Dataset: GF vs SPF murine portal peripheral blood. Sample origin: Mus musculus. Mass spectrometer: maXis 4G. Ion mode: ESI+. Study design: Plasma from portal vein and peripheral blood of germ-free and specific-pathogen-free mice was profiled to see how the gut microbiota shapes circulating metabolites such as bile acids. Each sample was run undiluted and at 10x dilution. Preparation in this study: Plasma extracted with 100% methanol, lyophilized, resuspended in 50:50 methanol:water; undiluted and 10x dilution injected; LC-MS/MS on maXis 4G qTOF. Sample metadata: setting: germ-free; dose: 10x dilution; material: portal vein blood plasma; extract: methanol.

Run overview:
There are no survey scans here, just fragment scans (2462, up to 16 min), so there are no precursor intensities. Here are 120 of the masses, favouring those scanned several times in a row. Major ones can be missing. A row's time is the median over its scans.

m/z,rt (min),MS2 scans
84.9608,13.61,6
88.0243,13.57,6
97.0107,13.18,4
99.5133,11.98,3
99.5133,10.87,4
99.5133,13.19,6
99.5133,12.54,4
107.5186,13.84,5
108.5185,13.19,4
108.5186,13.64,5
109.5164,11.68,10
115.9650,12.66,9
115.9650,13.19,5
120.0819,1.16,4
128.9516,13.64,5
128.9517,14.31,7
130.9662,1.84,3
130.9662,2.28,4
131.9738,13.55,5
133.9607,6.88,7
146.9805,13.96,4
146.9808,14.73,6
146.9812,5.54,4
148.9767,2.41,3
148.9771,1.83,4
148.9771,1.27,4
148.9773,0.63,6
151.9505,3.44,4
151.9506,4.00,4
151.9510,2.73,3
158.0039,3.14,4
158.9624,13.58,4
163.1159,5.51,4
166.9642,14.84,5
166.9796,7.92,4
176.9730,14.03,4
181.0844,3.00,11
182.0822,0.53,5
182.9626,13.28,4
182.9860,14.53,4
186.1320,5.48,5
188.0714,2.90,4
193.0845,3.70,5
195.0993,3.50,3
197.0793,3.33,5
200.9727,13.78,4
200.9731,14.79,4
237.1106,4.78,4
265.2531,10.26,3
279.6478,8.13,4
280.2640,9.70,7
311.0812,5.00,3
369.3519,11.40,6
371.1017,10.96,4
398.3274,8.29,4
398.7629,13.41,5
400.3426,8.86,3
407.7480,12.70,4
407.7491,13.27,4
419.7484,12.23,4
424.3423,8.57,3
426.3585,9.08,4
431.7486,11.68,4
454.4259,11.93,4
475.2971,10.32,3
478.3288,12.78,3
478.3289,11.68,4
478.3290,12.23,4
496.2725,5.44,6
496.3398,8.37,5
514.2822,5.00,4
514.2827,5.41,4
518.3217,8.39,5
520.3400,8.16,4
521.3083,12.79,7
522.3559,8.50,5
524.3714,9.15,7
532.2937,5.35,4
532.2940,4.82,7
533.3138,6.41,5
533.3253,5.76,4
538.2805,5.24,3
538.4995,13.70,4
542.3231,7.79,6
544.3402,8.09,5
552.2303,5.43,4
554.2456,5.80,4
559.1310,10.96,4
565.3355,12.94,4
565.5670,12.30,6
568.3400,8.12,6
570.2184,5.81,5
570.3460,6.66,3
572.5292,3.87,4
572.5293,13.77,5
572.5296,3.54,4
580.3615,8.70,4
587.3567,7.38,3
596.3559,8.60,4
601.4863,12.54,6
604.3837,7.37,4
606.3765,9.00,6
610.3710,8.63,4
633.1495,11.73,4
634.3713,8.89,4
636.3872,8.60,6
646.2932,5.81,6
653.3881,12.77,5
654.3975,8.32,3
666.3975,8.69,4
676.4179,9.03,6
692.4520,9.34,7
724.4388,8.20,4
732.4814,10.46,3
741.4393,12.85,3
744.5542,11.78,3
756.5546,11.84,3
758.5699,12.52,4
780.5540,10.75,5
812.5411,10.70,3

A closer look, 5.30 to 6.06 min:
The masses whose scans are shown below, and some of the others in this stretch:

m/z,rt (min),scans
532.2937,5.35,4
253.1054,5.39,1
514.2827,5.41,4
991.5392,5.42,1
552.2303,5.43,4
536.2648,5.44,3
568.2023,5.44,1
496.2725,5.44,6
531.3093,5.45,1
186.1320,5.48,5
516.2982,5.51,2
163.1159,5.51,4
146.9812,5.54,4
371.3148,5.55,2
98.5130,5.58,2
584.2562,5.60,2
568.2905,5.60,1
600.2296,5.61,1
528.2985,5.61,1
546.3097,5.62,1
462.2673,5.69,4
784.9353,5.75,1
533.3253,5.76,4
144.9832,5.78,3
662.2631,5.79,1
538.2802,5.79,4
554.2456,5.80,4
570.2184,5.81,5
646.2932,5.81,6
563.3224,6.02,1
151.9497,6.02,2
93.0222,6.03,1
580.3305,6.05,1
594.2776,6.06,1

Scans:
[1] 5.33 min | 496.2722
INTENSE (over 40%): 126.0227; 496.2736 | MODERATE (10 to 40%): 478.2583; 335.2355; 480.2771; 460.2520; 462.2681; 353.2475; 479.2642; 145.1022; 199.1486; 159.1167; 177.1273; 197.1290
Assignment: The ion is C26H42NO6S+.
Annotated peaks: m/z 126.0227 C2H8NO3S+ | m/z 145.1022 C11H13+ | m/z 159.1167 C12H15+ | m/z 177.1273 C12H17O+ | m/z 199.1486 C15H19+ | m/z 353.2475 C24H33O2+ | m/z 460.2520 C26H38NO4S+ (2 H2O lost) | m/z 496.2736 C26H42NO6S+ precursor

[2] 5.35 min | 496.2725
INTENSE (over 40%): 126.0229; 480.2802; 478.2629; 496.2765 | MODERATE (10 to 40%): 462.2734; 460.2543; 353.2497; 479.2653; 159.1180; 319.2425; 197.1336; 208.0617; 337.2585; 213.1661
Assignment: The ion is C26H42NO6S+.
Annotated peaks: m/z 126.0229 C2H8NO3S+ | m/z 159.1180 C12H15+ | m/z 197.1336 C15H17+ | m/z 208.0617 C10H10NO4+ | m/z 213.1661 C16H21+ | m/z 319.2425 C24H31+ | m/z 353.2497 C24H33O2+ | m/z 460.2543 C26H38NO4S+ (2 H2O lost) | m/z 478.2629 C26H40NO5S+ (H2O lost) | m/z 496.2765 C26H42NO6S+ precursor

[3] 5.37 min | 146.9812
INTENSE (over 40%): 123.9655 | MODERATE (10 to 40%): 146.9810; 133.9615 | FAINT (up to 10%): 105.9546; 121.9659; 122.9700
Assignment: Likely inorganic or metal-containing ion.

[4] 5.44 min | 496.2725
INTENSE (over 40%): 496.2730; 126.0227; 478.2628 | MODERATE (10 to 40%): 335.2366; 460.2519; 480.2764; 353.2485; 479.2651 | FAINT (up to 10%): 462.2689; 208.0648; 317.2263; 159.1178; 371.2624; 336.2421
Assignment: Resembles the [M+H-H2O]+ spectrum of taurohyocholic acid (CC(CCC(=O)NCCS(=O)(=O)O)C1CCC2C3C(O)C(O)C4CC(O)CCC4(C)C3CCC12C, m/z 498.2884); the precursor differs by -H2. Ion formula C26H42NO6S+. The formula is firmer than the structure.
Annotated peaks: m/z 126.0227 C2H8NO3S+ | m/z 159.1178 C12H15+ | m/z 208.0648 C7H14NO4S+ | m/z 317.2263 C24H29+ | m/z 335.2366 C24H31O+ | m/z 353.2485 C24H33O2+ | m/z 460.2519 C26H38NO4S+ (2 H2O lost) | m/z 478.2628 C26H40NO5S+ (H2O lost) | m/z 496.2730 C26H42NO6S+ precursor

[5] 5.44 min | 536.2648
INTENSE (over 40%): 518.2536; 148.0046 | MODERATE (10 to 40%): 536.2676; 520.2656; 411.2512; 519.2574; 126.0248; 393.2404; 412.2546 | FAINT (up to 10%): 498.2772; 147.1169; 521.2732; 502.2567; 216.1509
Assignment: Tentatively CC(CCC(=O)NCCS(=O)(=O)O)C1CCC2C3C(O)CC4CC(O)CCC4(C)C3CC(=O)C12C or a related isomer (C26H43NO7S, [M+Na]+).
Annotated peaks: m/z 147.1169 C11H15+ | m/z 411.2512 C24H36NaO4+ | m/z 518.2536 C26H41NNaO6S+ (H2O lost) | m/z 536.2676 C26H43NNaO7S+ precursor

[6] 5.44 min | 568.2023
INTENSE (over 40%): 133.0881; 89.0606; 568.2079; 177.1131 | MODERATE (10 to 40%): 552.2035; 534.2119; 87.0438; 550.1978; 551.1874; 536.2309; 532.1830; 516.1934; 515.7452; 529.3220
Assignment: Losses from the precursor: 2 H2O to 532.1830.

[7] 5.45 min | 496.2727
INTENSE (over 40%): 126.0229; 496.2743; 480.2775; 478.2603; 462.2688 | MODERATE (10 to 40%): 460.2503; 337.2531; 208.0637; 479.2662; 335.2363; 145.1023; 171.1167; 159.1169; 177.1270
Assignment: The ion is C26H42NO6S+.

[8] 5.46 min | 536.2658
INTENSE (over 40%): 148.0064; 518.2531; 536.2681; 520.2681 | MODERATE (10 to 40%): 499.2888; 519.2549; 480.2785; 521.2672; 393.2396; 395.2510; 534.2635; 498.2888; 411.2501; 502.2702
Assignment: Best ion formula, uncertain: C26H43NNaO7S+.

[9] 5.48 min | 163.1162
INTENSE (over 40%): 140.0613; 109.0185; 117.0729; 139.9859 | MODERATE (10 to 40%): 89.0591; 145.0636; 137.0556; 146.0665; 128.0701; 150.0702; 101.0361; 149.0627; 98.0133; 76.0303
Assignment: Not annotated.

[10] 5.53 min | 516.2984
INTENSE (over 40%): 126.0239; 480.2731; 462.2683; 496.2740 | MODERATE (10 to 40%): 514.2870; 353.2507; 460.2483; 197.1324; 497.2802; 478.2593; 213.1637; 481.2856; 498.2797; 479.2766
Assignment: The ion is C26H46NO7S+.

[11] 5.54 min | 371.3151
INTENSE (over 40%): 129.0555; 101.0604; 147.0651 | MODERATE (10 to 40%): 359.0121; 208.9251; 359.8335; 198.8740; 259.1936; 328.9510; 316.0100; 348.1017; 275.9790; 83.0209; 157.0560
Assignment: The ion is C22H43O4+. Some main peaks are unassigned, so the spectrum may be mixed.

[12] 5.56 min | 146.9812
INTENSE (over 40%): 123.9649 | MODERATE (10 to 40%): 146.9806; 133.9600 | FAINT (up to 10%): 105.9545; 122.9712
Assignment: Likely inorganic or metal-containing ion.

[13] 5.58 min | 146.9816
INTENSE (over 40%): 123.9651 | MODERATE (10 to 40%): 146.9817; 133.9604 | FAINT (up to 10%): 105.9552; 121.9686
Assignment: Likely inorganic or metal-containing ion.

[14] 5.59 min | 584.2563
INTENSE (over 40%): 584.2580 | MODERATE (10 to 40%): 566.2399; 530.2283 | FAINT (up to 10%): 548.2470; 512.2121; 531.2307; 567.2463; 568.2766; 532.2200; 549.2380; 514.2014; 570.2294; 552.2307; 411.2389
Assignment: Likely formula C29H35ClFN7O3 ([M+H]+, ion C29H36ClFN7O3+). A better scan would help confirm this.
Chance of each structure for C29H35ClFN7O3 [M+H]+: Sunvozertinib, C=CC(=O)Nc1cc(Nc2nccc(Nc3cc(Cl)c(F)cc3C(C)(C)O)n2)c(OC)cc1N1CCC(N(C)C)C1 0.34 | none of these 0.66
Annotated peaks: m/z 411.2389 C23H31N4O3+ | m/z 514.2014 C26H30ClFN5O3+ (C3H6N2 lost) | m/z 530.2283 C29H30ClFN7+ (3 H2O lost) | m/z 532.2200 C29H30ClFN6O+• | m/z 549.2380 C29H34ClN6O3+ (H2FN lost) | m/z 552.2307 C28H32ClFN7O2+ (CH4O lost) | m/z 584.2580 C29H36ClFN7O3+ precursor

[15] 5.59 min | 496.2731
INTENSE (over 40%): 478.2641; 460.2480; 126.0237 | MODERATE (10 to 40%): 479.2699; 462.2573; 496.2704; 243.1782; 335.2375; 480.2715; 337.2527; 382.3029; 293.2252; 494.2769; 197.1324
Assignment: The ion is C26H42NO6S+.
Chance of each structure: CC(CCC(=O)NCCS(=O)(=O)O)C1CCC2C3C(O)CC4CC(=O)CCC4(C)C3CC(O)C12C as [M+H-H2O]+ 0.07 | CC(CCC(=O)NCCS(=O)(=O)O)C1CCC2C3C=CC4CC(=O)CCC4(C)C3CC(O)C12C as [M+H]+ (in silico) 0.05 | none of these 0.88
Annotated peaks: m/z 197.1324 C15H17+ | m/z 243.1782 C14H27OS+ | m/z 335.2375 C24H31O+ | m/z 337.2527 C24H33O+ | m/z 478.2641 C26H40NO5S+ (H2O lost)

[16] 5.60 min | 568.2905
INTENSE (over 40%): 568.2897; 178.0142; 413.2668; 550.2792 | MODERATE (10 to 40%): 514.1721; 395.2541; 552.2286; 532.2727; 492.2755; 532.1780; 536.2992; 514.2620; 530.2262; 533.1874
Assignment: Losses from the precursor: 2 H2O to 532.2727, 3 H2O to 514.2620.

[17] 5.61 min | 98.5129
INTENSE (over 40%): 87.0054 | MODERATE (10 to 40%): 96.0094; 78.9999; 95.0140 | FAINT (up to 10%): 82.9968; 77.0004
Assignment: Unassigned.

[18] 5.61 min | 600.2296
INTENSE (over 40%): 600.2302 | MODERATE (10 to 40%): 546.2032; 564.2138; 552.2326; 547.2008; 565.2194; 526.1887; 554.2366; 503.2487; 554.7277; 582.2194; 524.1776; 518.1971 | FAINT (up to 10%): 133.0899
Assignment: Losses from the precursor: H2O to 582.2194, 2 H2O to 564.2138, 3 H2O to 546.2032.

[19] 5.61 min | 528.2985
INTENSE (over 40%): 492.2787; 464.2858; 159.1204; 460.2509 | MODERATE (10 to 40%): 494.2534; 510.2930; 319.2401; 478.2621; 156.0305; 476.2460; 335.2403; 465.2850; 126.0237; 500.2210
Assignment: Best ion formula, uncertain: C27H46NO7S+.
Annotated peaks: m/z 156.0305 C6H6NO4+ | m/z 159.1204 C9H19S+ | m/z 464.2858 C26H42NO4S+ (CH2O2 + H2O lost) | m/z 465.2850 C26H41O7+ (CH5NS lost) | m/z 476.2460 C26H38NO5S+ | m/z 478.2621 C26H40NO5S+ | m/z 492.2787 C27H42NO5S+ (2 H2O lost) | m/z 510.2930 C27H44NO6S+ (H2O lost)

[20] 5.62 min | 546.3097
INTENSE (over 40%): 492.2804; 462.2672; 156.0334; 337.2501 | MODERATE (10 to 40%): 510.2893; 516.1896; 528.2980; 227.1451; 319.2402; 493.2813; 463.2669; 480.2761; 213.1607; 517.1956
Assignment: Tentatively CC(CCC(=O)NC(CO)CS(=O)(=O)O)C1CCC2C3C(O)CC4CC(O)CCC4(C)C3CC(O)C12C (C27H47NO8S, [M+H]+).
Chance of each structure for C27H47NO8S [M+H]+: CC(CCC(=O)NC(CO)CS(=O)(=O)O)C1CCC2C3C(O)CC4CC(O)CCC4(C)C3CC(O)C12C 0.59 | none of these 0.41
Annotated peaks: m/z 156.0334 C3H10NO4S+ | m/z 227.1451 C16H19O+ | m/z 492.2804 C27H42NO5S+ (3 H2O lost) | m/z 510.2893 C27H44NO6S+ (2 H2O lost) | m/z 528.2980 C27H46NO7S+ (H2O lost)

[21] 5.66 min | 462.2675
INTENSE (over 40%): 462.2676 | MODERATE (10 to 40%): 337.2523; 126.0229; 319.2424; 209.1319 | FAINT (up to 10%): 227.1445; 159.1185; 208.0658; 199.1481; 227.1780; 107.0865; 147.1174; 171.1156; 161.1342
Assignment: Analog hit: Taurodeoxycholic acid | CC(CCC(=O)NCCS(=O)(=O)O)C1CCC2C3CCC4CC(O)CCC4(C)C3CC(O)C12C | [M+H-2H2O]+ | delta -2.0157 | -H2. That gives C26H40NO4S+. The link is tentative.
Annotated peaks: m/z 107.0865 C8H11+ | m/z 126.0229 C2H8NO3S+ | m/z 147.1174 C11H15+ | m/z 159.1185 C12H15+ | m/z 161.1342 C12H17+ | m/z 199.1481 C15H19+ | m/z 208.0658 C7H14NO4S+ | m/z 227.1445 C16H19O+ | m/z 319.2424 C24H31+ | m/z 337.2523 C24H33O+ | m/z 462.2676 C26H40NO4S+ precursor

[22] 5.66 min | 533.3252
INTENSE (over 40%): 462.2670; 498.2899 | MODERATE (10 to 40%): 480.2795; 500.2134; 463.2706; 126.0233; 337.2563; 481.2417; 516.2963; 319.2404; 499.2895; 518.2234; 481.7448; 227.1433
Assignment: C26H45NO7S, [M+NH4]+: Taurocholic acid or an isomer (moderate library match). CC(CCC(=O)NCCS(=O)(=O)O)C1CCC2C3C(O)CC4CC(O)CCC4(C)C3CC(O)C12C.
Annotated peaks: m/z 126.0233 C2H8NO3S+ | m/z 227.1433 C16H19O+ | m/z 319.2404 C19H31N2O2+ | m/z 480.2795 C26H42NO5S+ (2 H2O + NH3 lost) | m/z 498.2899 C26H44NO6S+ (H2O + NH3 lost)

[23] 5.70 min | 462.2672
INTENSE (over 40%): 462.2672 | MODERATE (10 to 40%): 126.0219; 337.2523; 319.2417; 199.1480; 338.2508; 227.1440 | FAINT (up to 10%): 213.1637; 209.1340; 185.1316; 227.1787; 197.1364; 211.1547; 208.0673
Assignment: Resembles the [M+H-2H2O]+ spectrum of Taurodeoxycholic acid (CC(CCC(=O)NCCS(=O)(=O)O)C1CCC2C3CCC4CC(O)CCC4(C)C3CC(O)C12C, m/z 464.2829); the precursor differs by -H2. That gives C26H40NO4S+. The link is tentative.
Annotated peaks: m/z 126.0219 C2H8NO3S+ | m/z 197.1364 C12H21S+ | m/z 199.1480 C15H19+ | m/z 209.1340 C16H17+ | m/z 213.1637 C16H21+ | m/z 227.1440 C16H19O+ | m/z 319.2417 C24H31+ | m/z 337.2523 C24H33O+ | m/z 462.2672 C26H40NO4S+ precursor

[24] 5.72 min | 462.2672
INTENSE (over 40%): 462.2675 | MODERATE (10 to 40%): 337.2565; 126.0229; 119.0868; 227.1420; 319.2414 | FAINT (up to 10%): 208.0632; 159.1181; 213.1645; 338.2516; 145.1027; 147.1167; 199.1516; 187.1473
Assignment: Best ion formula, uncertain: C26H40NO4S+.
Annotated peaks: m/z 119.0868 C9H11+ | m/z 126.0229 C2H8NO3S+ | m/z 145.1027 C11H13+ | m/z 147.1167 C11H15+ | m/z 159.1181 C12H15+ | m/z 199.1516 C12H23S+ | m/z 213.1645 C16H21+ | m/z 319.2414 C24H31+ | m/z 337.2565 C21H37OS+ | m/z 462.2675 C26H40NO4S+ precursor

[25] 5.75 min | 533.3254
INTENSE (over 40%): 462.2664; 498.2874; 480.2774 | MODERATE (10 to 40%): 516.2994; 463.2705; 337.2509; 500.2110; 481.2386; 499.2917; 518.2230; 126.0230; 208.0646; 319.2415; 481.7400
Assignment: [M+NH4]+ of C26H45NO7S. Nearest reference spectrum Taurocholic acid, CC(CCC(=O)NCCS(=O)(=O)O)C1CCC2C3C(O)CC4CC(O)CCC4(C)C3CC(O)C12C; the fit is partial, so an isomer is as likely.
Annotated peaks: m/z 126.0230 C2H8NO3S+ | m/z 208.0646 C7H14NO4S+ | m/z 337.2509 C19H33N2O3+ | m/z 480.2774 C26H42NO5S+ (2 H2O + NH3 lost) | m/z 498.2874 C26H44NO6S+ (H2O + NH3 lost) | m/z 516.2994 C26H46NO7S+ (NH3 lost)

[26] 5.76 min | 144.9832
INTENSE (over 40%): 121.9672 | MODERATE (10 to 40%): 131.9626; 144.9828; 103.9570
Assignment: Reads as chromium adduct ion (CrC2H7NO3+). A better scan would help confirm this.

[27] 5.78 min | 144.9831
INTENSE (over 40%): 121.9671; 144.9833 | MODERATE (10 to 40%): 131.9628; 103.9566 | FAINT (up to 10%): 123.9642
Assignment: Reads as chromium adduct ion (CrC2H7NO3+). A better scan would help confirm this.

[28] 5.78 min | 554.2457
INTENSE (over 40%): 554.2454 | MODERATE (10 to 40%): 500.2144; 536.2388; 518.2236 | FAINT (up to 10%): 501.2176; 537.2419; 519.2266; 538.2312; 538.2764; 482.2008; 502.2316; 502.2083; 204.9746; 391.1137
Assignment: Losses from the precursor: H2O to 536.2388, 3 H2O to 500.2144.

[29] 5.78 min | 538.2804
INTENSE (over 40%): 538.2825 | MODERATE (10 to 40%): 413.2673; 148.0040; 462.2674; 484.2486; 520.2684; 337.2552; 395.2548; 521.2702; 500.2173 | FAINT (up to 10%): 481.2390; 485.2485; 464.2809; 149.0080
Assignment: Elutes with scan 22, and the two masses fit one molecule, C26H45NO7S, as [M+NH4]+ there and [M+Na]+ here. So this ion is probably C26H45NNaO7S+.
Chance of each structure for C26H45NO7S [M+Na]+: CC(CCC(=O)NCCS(=O)(=O)O)C1CCC2C3(O)CCC4CC(O)CCC4(C)C3CC(O)C12C 0.07 | CC(CCC(=O)NCCS(=O)(=O)O)C1CCC2C3CC(O)C4CC(O)CCC4(C)C3CC(O)C12C 0.04 | Taurocholic acid, CC(CCC(=O)NCCS(=O)(=O)O)C1CCC2C3C(O)CC4CC(O)CCC4(C)C3CC(O)C12C 0.03 | CC(CCC(=O)NCCS(=O)(=O)O)C1CCC2C3C(O)CC4CC(O)CCC4(C)C3(O)CCC12C 0.03 | none of these 0.83
Annotated peaks: m/z 413.2673 C24H38NaO4+ | m/z 464.2809 C24H43NNaO4S+ (C2H2O3 lost) | m/z 538.2825 C26H45NNaO7S+ precursor

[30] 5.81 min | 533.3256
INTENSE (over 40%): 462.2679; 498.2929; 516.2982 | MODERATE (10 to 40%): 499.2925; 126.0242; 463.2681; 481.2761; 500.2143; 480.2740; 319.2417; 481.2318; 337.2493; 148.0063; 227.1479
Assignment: Likely Taurocholic acid, CC(CCC(=O)NCCS(=O)(=O)O)C1CCC2C3C(O)CC4CC(O)CCC4(C)C3CC(O)C12C or a close isomer (C26H45NO7S, [M+NH4]+). Class: Steroids and steroid derivatives.
Chance of each structure for C26H45NO7S [M+NH4]+: Taurocholic acid, CC(CCC(=O)NCCS(=O)(=O)O)C1CCC2C3C(O)CC4CC(O)CCC4(C)C3CC(O)C12C 0.46 | CC(CCC(=O)NCCS(=O)(=O)O)C1CCC2C3(O)CCC4CC(O)CCC4(C)C3CC(O)C12C 0.06 | CC(CCC(=O)NCCS(=O)(=O)O)C1CCC2(O)C3C(O)CC4CC(O)CCC4(C)C3CCC12C 0.04 | taurohyocholic acid, CC(CCC(=O)NCCS(=O)(=O)O)C1CCC2C3C(O)C(O)C4CC(O)CCC4(C)C3CCC12C 0.04 | CC(CCC(=O)NCCS(=O)(=O)O)C1CCC2C3CC(O)C4CC(O)CCC4(C)C3CC(O)C12C 0.04 | none of these 0.36
Annotated peaks: m/z 126.0242 C5H6N2S+• | m/z 148.0063 C4H6NO3S+ | m/z 227.1479 C13H23OS+ | m/z 337.2493 C19H33N2O3+ | m/z 462.2679 C26H40NO4S+ | m/z 481.2761 C25H41N2O5S+ | m/z 498.2929 C26H44NO6S+ (H2O + NH3 lost) | m/z 516.2982 C26H46NO7S+ (NH3 lost)

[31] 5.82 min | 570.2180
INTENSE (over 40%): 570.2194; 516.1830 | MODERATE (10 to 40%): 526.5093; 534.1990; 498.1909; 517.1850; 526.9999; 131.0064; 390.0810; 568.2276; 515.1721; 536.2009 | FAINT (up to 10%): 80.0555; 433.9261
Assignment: Losses from the precursor: 2 H2O to 534.1990.

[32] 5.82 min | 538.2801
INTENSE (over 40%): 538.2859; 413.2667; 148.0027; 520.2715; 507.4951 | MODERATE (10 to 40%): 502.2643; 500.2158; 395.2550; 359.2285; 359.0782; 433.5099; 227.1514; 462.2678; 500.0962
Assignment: Comes out with scan 30, and the two masses fit one molecule, C26H45NO7S, as [M+NH4]+ there and [M+Na]+ here. That would make the ion C26H45NNaO7S+.
Annotated peaks: m/z 359.2285 C19H35O4S+ | m/z 413.2667 C24H38NaO4+ | m/z 520.2715 C26H43NNaO6S+ (H2O lost) | m/z 538.2859 C26H45NNaO7S+ precursor

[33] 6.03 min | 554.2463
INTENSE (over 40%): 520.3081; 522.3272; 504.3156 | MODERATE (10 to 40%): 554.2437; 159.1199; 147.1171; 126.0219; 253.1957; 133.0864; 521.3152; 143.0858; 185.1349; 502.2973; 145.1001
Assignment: Unknown.

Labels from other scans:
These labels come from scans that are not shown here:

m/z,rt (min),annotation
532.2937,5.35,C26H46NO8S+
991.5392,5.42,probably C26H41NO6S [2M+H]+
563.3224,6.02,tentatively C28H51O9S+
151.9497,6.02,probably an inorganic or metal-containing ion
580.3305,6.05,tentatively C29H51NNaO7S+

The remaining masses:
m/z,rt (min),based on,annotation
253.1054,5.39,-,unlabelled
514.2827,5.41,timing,probably [M+H]+ of the molecule that gives 536.2648 (C26H43NO7S)
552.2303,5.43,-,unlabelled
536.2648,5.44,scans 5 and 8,"tentatively CC(CCC(=O)NCCS(=O)(=O)O)C1CCC2C3C(O)CC4CC(O)CCC4(C)C3CC(=O)C12C or an isomer, C26H43NO7S [M+Na]+"
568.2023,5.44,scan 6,unlabelled
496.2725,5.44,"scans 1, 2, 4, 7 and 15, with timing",probably [M+H]+ of the molecule that gives 991.5392 (C26H41NO6S)
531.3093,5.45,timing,probably [M+NH4]+ of the molecule that gives 536.2648 (C26H43NO7S)
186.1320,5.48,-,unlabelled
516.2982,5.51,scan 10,probably C26H46NO7S+
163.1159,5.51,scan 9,unlabelled
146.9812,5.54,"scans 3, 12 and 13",probably an inorganic or metal-containing ion
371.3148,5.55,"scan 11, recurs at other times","probably C22H43O4+ (the spectrum may be mixed) (perhaps background, or a peak's tail)"
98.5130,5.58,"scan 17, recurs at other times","unlabelled (perhaps background, or a peak's tail)"
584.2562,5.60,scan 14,probably C29H35ClFN7O3 [M+H]+
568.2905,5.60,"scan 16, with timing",probably [M+Na]+ of the molecule that gives 546.3097 (C27H47NO8S)
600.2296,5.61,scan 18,unlabelled
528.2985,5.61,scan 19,tentatively C27H46NO7S+
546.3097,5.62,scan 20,"tentatively CC(CCC(=O)NC(CO)CS(=O)(=O)O)C1CCC2C3C(O)CC4CC(O)CCC4(C)C3CC(O)C12C, C27H47NO8S [M+H]+"
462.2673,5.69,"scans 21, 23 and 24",C26H40NO4S+
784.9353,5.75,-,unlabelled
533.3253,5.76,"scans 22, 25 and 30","likely Taurocholic acid or an isomer, C26H45NO7S [M+NH4]+"
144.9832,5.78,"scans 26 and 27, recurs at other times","probably a chromium adduct ion (perhaps background, or a peak's tail)"
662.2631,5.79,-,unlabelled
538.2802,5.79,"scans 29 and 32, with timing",probably [M+Na]+ of the molecule that gives 533.3253 (likely Taurocholic acid or an isomer)
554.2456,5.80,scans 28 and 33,unlabelled
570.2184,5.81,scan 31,unlabelled
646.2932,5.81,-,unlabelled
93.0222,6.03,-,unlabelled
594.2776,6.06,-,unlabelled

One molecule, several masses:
- At 5.42 min, 2 masses probably come from one molecule, C26H41NO6S: 991.5392 [2M+H]+ and 496.2725 [M+H]+.
- At 5.44 min, 3 masses probably come from one molecule, tentatively CC(CCC(=O)NCCS(=O)(=O)O)C1CCC2C3C(O)CC4CC(O)CCC4(C)C3CC(=O)C12C or an isomer (C26H43NO7S): 536.2648 [M+Na]+, 514.2827 [M+H]+ and 531.3093 [M+NH4]+.
- At 5.62 min, 2 masses probably come from one molecule, tentatively CC(CCC(=O)NC(CO)CS(=O)(=O)O)C1CCC2C3C(O)CC4CC(O)CCC4(C)C3CC(O)C12C (C27H47NO8S): 546.3097 [M+H]+ and 568.2905 [M+Na]+.
- At 5.76 min, 2 masses probably come from one molecule, likely Taurocholic acid or an isomer (C26H45NO7S): 533.3253 [M+NH4]+ and 538.2802 [M+Na]+.